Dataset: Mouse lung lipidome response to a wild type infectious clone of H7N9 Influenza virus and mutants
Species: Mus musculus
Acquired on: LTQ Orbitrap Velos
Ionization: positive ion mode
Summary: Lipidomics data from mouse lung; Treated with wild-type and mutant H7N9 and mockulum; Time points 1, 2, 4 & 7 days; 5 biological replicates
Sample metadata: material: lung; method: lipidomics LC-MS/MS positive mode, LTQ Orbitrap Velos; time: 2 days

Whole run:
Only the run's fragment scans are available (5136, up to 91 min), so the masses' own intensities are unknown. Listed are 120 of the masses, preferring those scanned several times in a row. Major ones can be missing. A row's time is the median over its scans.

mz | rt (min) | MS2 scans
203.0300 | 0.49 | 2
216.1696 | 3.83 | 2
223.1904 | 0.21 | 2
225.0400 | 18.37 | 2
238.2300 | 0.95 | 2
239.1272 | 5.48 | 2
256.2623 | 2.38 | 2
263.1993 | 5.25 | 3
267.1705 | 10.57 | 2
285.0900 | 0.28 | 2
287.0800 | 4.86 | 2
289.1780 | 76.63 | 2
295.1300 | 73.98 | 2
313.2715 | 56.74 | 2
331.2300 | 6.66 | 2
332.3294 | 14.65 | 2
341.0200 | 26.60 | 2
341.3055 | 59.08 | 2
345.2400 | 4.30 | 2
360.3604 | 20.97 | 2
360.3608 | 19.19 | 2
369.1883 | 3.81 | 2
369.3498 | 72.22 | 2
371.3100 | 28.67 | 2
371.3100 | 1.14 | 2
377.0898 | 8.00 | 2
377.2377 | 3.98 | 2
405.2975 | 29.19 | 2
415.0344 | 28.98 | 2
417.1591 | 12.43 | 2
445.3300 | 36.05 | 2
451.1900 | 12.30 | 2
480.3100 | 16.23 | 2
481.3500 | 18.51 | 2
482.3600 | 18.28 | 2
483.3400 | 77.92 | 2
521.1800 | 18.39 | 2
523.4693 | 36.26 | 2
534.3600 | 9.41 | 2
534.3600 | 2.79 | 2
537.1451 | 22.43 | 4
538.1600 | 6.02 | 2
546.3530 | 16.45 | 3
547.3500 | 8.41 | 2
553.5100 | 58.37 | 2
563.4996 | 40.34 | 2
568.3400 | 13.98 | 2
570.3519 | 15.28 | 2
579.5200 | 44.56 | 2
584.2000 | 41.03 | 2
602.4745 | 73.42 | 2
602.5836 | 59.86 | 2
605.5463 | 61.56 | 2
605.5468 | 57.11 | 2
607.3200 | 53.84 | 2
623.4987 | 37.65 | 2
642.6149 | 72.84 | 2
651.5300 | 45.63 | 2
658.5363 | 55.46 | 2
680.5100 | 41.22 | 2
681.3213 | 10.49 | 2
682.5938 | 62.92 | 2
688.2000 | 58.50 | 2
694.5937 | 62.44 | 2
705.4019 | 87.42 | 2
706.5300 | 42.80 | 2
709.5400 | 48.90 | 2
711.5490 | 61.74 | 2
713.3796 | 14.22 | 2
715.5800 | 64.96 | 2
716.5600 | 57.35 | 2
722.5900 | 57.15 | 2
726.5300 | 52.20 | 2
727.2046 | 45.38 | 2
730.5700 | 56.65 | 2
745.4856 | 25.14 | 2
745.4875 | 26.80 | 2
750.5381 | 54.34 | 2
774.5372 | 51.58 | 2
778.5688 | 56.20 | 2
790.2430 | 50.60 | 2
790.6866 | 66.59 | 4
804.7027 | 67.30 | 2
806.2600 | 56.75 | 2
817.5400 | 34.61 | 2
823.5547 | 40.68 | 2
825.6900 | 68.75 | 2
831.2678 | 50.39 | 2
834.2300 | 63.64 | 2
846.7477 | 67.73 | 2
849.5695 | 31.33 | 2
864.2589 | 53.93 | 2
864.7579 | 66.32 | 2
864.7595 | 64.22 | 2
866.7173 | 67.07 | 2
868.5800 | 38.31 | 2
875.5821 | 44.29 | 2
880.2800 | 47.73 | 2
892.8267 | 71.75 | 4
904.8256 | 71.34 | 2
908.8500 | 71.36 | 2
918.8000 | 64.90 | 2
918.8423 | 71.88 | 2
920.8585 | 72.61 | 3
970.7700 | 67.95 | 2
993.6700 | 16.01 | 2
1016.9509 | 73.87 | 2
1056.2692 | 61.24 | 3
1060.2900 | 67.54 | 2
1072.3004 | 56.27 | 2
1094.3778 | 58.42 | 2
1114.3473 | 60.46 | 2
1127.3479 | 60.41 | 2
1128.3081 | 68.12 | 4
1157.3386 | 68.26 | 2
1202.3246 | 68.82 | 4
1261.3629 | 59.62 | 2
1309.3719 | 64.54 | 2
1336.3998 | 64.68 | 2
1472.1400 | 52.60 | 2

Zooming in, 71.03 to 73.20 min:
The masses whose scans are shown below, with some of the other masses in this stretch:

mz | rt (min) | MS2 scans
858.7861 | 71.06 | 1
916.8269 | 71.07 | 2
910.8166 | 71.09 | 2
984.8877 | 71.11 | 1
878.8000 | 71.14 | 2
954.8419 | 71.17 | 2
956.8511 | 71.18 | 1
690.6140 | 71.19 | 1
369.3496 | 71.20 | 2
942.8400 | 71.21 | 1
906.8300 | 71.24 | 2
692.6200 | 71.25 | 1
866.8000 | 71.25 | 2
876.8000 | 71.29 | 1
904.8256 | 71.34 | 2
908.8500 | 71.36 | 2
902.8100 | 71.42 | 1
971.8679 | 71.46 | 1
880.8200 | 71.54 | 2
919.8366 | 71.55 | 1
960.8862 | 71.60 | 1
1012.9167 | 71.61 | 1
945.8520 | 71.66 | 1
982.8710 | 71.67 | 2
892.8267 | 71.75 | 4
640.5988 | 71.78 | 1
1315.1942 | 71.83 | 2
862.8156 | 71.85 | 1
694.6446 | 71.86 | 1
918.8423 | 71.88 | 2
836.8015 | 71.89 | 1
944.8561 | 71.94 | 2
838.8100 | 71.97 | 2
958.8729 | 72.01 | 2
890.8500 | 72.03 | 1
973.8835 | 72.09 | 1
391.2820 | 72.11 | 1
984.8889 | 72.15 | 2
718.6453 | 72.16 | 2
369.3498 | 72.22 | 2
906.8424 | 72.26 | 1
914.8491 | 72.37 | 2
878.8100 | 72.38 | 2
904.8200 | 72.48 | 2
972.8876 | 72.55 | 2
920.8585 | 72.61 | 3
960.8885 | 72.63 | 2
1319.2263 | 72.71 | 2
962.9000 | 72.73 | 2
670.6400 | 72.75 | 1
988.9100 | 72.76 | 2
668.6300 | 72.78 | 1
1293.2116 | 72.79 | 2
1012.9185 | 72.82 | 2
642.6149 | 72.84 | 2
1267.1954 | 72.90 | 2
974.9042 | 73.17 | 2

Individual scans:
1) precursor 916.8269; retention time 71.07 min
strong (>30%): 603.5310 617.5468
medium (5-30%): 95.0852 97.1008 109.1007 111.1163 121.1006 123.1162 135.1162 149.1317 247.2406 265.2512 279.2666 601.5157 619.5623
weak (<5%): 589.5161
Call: Level 3: TG 55:3 | C58H106O6 | [M+NH4]+. Only the total of carbons and double bonds is known.
Peaks:
  95.0852 C7H11+
  97.1008 C7H13+
  109.1007 C8H13+
  111.1163 C8H15+
  121.1006 C9H13+
  123.1162 C9H15+
  135.1162 C10H15+
  149.1317 C11H17+
  247.2406 C18H31+
  265.2512 C18H33O+
  279.2666 C19H35O+
  589.5161 C38H69O4+
  601.5157 C39H69O4+
  603.5310 C39H71O4+
  617.5468 C40H73O4+
  619.5623 C40H75O4+

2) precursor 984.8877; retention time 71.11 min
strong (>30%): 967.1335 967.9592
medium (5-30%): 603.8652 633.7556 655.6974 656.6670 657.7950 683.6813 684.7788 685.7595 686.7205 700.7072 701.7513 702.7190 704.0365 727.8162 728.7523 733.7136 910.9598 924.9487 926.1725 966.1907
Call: Tentative composition C63H118NO6+.

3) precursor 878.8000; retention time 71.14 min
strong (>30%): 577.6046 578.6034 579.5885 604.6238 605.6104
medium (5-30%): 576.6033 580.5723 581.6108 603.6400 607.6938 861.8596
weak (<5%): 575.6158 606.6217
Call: Tentative composition C55H106NO6+. The selected precursor is its M+2 isotope peak.

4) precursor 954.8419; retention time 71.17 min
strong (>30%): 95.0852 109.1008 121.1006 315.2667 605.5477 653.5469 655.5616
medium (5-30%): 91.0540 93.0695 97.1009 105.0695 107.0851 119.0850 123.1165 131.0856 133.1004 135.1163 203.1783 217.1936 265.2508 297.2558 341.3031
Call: [M+NH4]+ of TG 58:5, C61H108O6 (rule-based lipid annotation). Sum composition; the individual chains are not resolved.
Peaks:
  91.0540 C7H7+
  93.0695 C7H9+
  95.0852 C7H11+
  97.1009 C7H13+
  105.0695 C8H9+
  107.0851 C8H11+
  109.1008 C8H13+
  119.0850 C9H11+
  121.1006 C9H13+
  123.1165 C9H15+
  131.0856 C10H11+
  133.1004 C10H13+
  135.1163 C10H15+
  203.1783 C15H23+
  217.1936 C16H25+
  265.2508 C18H33O+
  297.2558 C22H33+
  315.2667 C22H35O+
  341.3031 C21H41O3+
  605.5477 C39H73O4+
  653.5469 C43H73O4+
  655.5616 C43H75O4+

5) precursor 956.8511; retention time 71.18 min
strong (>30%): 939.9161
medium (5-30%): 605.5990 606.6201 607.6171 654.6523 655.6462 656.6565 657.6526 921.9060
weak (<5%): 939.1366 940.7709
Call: Tentative composition C61H112NO6+. The selected precursor is its M+2 isotope peak.

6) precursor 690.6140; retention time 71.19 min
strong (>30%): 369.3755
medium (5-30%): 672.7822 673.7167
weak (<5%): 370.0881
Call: Tentative composition C47H80NO2+. This scan alone may not settle the call.

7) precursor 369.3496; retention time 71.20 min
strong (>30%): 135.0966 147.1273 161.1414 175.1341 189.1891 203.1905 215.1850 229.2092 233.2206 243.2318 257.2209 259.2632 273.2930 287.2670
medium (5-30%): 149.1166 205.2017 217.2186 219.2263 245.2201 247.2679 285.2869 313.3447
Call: Composition C27H45+; not identified further. This scan alone may not settle the call. Some main peaks are unassigned, so the spectrum may be mixed.

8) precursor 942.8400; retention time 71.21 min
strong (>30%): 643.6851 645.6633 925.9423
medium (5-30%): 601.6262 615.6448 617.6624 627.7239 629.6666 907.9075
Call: Tentative composition C60H112NO6+.

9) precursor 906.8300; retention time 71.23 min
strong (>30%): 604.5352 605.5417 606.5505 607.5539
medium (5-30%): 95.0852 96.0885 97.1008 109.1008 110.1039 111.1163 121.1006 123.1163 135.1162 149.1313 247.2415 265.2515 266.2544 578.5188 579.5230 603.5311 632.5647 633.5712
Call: By mass alone: 149.1313 C11H17+, 135.1162 C10H15+, 123.1163 C9H15+, 121.1006 C9H13+, 111.1163 C8H15+, 109.1008 C8H13+, 97.1008 C7H13+, 95.0852 C7H11+.

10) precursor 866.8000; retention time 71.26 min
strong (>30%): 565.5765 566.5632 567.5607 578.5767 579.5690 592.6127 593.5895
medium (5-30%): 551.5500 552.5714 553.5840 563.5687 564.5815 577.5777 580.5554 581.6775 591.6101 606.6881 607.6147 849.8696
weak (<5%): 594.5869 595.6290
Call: Tentative composition C54H106NO6+. The selected precursor is its M+2 isotope peak.

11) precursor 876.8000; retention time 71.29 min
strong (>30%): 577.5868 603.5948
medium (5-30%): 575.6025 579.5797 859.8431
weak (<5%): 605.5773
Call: Tentative composition C55H106NO6+.
Peaks:
  577.5868 C39H77O2+

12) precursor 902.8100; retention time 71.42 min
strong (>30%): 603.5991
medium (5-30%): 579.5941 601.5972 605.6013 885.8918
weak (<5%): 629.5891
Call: Tentative composition C57H108NO6+. This scan alone may not settle the call.

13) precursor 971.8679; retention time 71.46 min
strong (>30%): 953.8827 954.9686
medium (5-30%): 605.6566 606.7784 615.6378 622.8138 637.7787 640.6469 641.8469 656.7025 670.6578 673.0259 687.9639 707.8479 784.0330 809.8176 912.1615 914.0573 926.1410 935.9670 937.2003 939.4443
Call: Tentative composition C61H115N2O6+. This ion alone may not settle the call. Some main peaks are unassigned, so the spectrum may be mixed.

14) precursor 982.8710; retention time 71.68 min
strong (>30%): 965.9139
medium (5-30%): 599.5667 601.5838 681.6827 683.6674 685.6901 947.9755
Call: Composition C63H116NO6+; not identified further. This scan alone may not settle the call. Some main peaks are unassigned, so the spectrum may be mixed.

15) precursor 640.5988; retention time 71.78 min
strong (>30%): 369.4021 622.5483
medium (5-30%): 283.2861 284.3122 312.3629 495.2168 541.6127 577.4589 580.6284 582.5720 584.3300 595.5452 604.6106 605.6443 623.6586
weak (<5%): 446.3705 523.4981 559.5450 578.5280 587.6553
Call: Tentative composition C43H78NO2+. This scan alone may not settle the call. Some main peaks are unassigned, so the spectrum may be mixed.

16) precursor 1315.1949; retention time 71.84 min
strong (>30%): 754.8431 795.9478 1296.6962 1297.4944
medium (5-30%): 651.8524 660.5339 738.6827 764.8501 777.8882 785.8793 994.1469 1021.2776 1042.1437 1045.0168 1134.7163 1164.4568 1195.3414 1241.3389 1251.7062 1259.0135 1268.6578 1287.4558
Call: Tentative composition C90H156NO4+. This ion alone may not settle the call.

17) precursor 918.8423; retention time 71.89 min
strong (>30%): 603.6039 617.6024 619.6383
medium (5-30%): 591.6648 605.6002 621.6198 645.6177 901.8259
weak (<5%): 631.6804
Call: Tentative composition C58H112NO6+.
Peaks:
  603.6039 C41H79O2+
  619.6383 C42H83O2+
  645.6177 C43H81O3+

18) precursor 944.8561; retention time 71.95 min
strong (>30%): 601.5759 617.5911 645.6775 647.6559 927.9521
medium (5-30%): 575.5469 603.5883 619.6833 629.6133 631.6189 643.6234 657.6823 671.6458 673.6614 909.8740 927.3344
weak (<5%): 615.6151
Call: Tentative composition C60H114NO6+.

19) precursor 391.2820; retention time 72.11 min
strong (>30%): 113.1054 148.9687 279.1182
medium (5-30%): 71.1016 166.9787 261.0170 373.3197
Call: Tentative composition C24H39O4+. This scan alone may not settle the call. Some main peaks are unassigned, so the spectrum may be mixed.

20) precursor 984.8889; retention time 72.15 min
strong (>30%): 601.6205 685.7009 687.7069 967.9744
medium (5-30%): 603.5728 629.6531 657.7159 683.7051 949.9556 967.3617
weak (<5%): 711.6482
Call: Tentative composition C63H118NO6+.

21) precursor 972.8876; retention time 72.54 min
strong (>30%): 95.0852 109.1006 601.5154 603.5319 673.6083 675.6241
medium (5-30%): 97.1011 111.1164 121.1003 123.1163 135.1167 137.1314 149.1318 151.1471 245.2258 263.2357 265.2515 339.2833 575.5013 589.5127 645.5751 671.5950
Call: Lipid: TG 59:3 (C62H114O6, [M+NH4]+). Sum composition; the individual chains are not resolved.
Peaks:
  95.0852 C7H11+
  97.1011 C7H13+
  109.1006 C8H13+
  111.1164 C8H15+
  121.1003 C9H13+
  123.1163 C9H15+
  135.1167 C10H15+
  137.1314 C10H17+
  149.1318 C11H17+
  151.1471 C11H19+
  245.2258 C18H29+
  263.2357 C18H31O+
  265.2515 C18H33O+
  575.5013 C37H67O4+
  601.5154 C39H69O4+
  603.5319 C39H71O4+
  671.5950 C44H79O4+
  673.6083 C44H81O4+
  675.6241 C44H83O4+

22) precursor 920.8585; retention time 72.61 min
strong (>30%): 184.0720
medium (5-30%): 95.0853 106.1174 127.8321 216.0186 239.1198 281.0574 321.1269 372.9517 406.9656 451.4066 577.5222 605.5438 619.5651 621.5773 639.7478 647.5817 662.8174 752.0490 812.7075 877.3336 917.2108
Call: Level 3: TG 55:1 | C58H110O6 | [M+NH4]+.
Peaks:
  95.0853 C7H11+
  619.5651 C40H75O4+
  621.5773 C40H77O4+
  647.5817 C41H77NO4+•

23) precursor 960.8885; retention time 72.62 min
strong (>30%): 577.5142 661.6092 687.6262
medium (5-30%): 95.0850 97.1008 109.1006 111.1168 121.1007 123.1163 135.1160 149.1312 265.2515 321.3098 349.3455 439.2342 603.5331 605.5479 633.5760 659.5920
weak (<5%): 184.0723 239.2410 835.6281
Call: Lipid: TG 58:2 (C61H114O6, [M+NH4]+).
Peaks:
  95.0850 C7H11+
  97.1008 C7H13+
  109.1006 C8H13+
  111.1168 C8H15+
  121.1007 C9H13+
  123.1163 C9H15+
  135.1160 C10H15+
  149.1312 C11H17+
  265.2515 C18H33O+
  349.3455 C24H45O+
  577.5142 C37H69O4+
  603.5331 C39H71O4+
  605.5479 C39H73O4+
  633.5760 C41H77O4+
  659.5920 C43H79O4+
  661.6092 C43H81O4+
  687.6262 C45H83O4+

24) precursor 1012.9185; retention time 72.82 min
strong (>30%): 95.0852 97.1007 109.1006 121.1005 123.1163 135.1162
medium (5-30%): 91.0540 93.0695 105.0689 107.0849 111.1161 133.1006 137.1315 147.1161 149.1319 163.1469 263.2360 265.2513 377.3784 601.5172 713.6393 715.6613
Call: Tentative composition C65H122NO6+.
Peaks:
  91.0540 C7H7+
  93.0695 C7H9+
  95.0852 C7H11+
  97.1007 C7H13+
  105.0689 C8H9+
  107.0849 C8H11+
  109.1006 C8H13+
  111.1161 C8H15+
  121.1005 C9H13+
  123.1163 C9H15+
  133.1006 C10H13+
  135.1162 C10H15+
  137.1315 C10H17+
  147.1161 C11H15+
  149.1319 C11H17+
  163.1469 C12H19+
  263.2360 C18H31O+
  265.2513 C18H33O+
  601.5172 C39H69O4+
  713.6393 C47H85O4+

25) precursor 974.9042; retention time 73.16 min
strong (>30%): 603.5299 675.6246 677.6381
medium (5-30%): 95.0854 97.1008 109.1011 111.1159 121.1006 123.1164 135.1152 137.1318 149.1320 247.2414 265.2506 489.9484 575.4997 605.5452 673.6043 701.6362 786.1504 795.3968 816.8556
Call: triacylglycerol; TG 59:2; C62H116O6; [M+NH4]+.
Peaks:
  95.0854 C7H11+
  97.1008 C7H13+
  109.1011 C8H13+
  111.1159 C8H15+
  121.1006 C9H13+
  123.1164 C9H15+
  137.1318 C10H17+
  149.1320 C11H17+
  247.2414 C18H31+
  265.2506 C18H33O+
  575.4997 C37H67O4+
  603.5299 C39H71O4+
  605.5452 C39H73O4+
  675.6246 C44H83O4+
  677.6381 C44H85O4+

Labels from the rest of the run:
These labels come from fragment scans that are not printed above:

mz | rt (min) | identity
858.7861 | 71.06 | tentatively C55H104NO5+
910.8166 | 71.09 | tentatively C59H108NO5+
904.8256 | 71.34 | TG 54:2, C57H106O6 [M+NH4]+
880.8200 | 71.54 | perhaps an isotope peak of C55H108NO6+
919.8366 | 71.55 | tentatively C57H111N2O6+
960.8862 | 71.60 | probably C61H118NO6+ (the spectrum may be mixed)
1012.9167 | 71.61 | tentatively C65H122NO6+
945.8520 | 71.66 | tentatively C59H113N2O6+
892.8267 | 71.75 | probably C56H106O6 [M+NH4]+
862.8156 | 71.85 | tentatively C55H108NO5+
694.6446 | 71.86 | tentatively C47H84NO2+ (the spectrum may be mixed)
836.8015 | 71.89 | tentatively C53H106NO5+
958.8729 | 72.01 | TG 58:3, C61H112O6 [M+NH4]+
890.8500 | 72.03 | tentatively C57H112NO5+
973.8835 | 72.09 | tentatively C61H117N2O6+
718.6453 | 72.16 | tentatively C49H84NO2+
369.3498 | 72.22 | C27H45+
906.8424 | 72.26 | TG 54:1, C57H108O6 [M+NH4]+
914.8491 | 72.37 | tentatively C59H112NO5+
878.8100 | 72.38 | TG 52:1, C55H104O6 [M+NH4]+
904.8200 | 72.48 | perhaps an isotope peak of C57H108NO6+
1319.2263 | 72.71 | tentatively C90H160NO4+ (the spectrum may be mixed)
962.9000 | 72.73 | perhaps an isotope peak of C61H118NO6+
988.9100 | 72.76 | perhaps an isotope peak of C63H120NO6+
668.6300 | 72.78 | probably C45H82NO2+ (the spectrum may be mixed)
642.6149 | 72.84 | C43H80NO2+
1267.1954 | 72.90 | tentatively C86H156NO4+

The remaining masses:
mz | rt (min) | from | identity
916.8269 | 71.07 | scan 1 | TG 55:3, C58H106O6 [M+NH4]+
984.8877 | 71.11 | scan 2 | tentatively C63H118NO6+
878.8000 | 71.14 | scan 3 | perhaps an isotope peak of C55H106NO6+
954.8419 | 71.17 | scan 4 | TG 58:5, C61H108O6 [M+NH4]+
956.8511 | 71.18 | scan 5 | perhaps an isotope peak of C61H112NO6+
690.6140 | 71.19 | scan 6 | tentatively C47H80NO2+
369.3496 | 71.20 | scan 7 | probably C27H45+ (the spectrum may be mixed)
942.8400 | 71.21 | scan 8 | tentatively C60H112NO6+
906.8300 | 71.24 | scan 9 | unlabelled
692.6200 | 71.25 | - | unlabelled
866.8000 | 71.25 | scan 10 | perhaps an isotope peak of C54H106NO6+
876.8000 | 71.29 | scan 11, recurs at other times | tentatively C55H106NO6+ (perhaps background, or a peak's tail)
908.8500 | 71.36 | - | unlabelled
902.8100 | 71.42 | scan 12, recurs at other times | tentatively C57H108NO6+ (perhaps background, or a peak's tail)
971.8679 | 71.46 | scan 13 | tentatively C61H115N2O6+ (the spectrum may be mixed)
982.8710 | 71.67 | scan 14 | probably C63H116NO6+ (the spectrum may be mixed)
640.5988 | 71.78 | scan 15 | tentatively C43H78NO2+ (the spectrum may be mixed)
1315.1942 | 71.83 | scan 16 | tentatively C90H156NO4+
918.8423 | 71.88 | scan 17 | tentatively C58H112NO6+
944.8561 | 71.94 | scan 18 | tentatively C60H114NO6+
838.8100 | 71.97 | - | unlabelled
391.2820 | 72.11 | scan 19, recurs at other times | tentatively C24H39O4+ (the spectrum may be mixed) (perhaps background, or a peak's tail)
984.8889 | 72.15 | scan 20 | tentatively C63H118NO6+
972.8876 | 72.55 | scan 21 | TG 59:3, C62H114O6 [M+NH4]+
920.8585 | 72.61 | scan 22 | TG 55:1, C58H110O6 [M+NH4]+
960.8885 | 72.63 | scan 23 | TG 58:2, C61H114O6 [M+NH4]+
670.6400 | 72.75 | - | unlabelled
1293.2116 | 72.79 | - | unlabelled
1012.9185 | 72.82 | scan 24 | tentatively C65H122NO6+
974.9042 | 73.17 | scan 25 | TG 59:2, C62H116O6 [M+NH4]+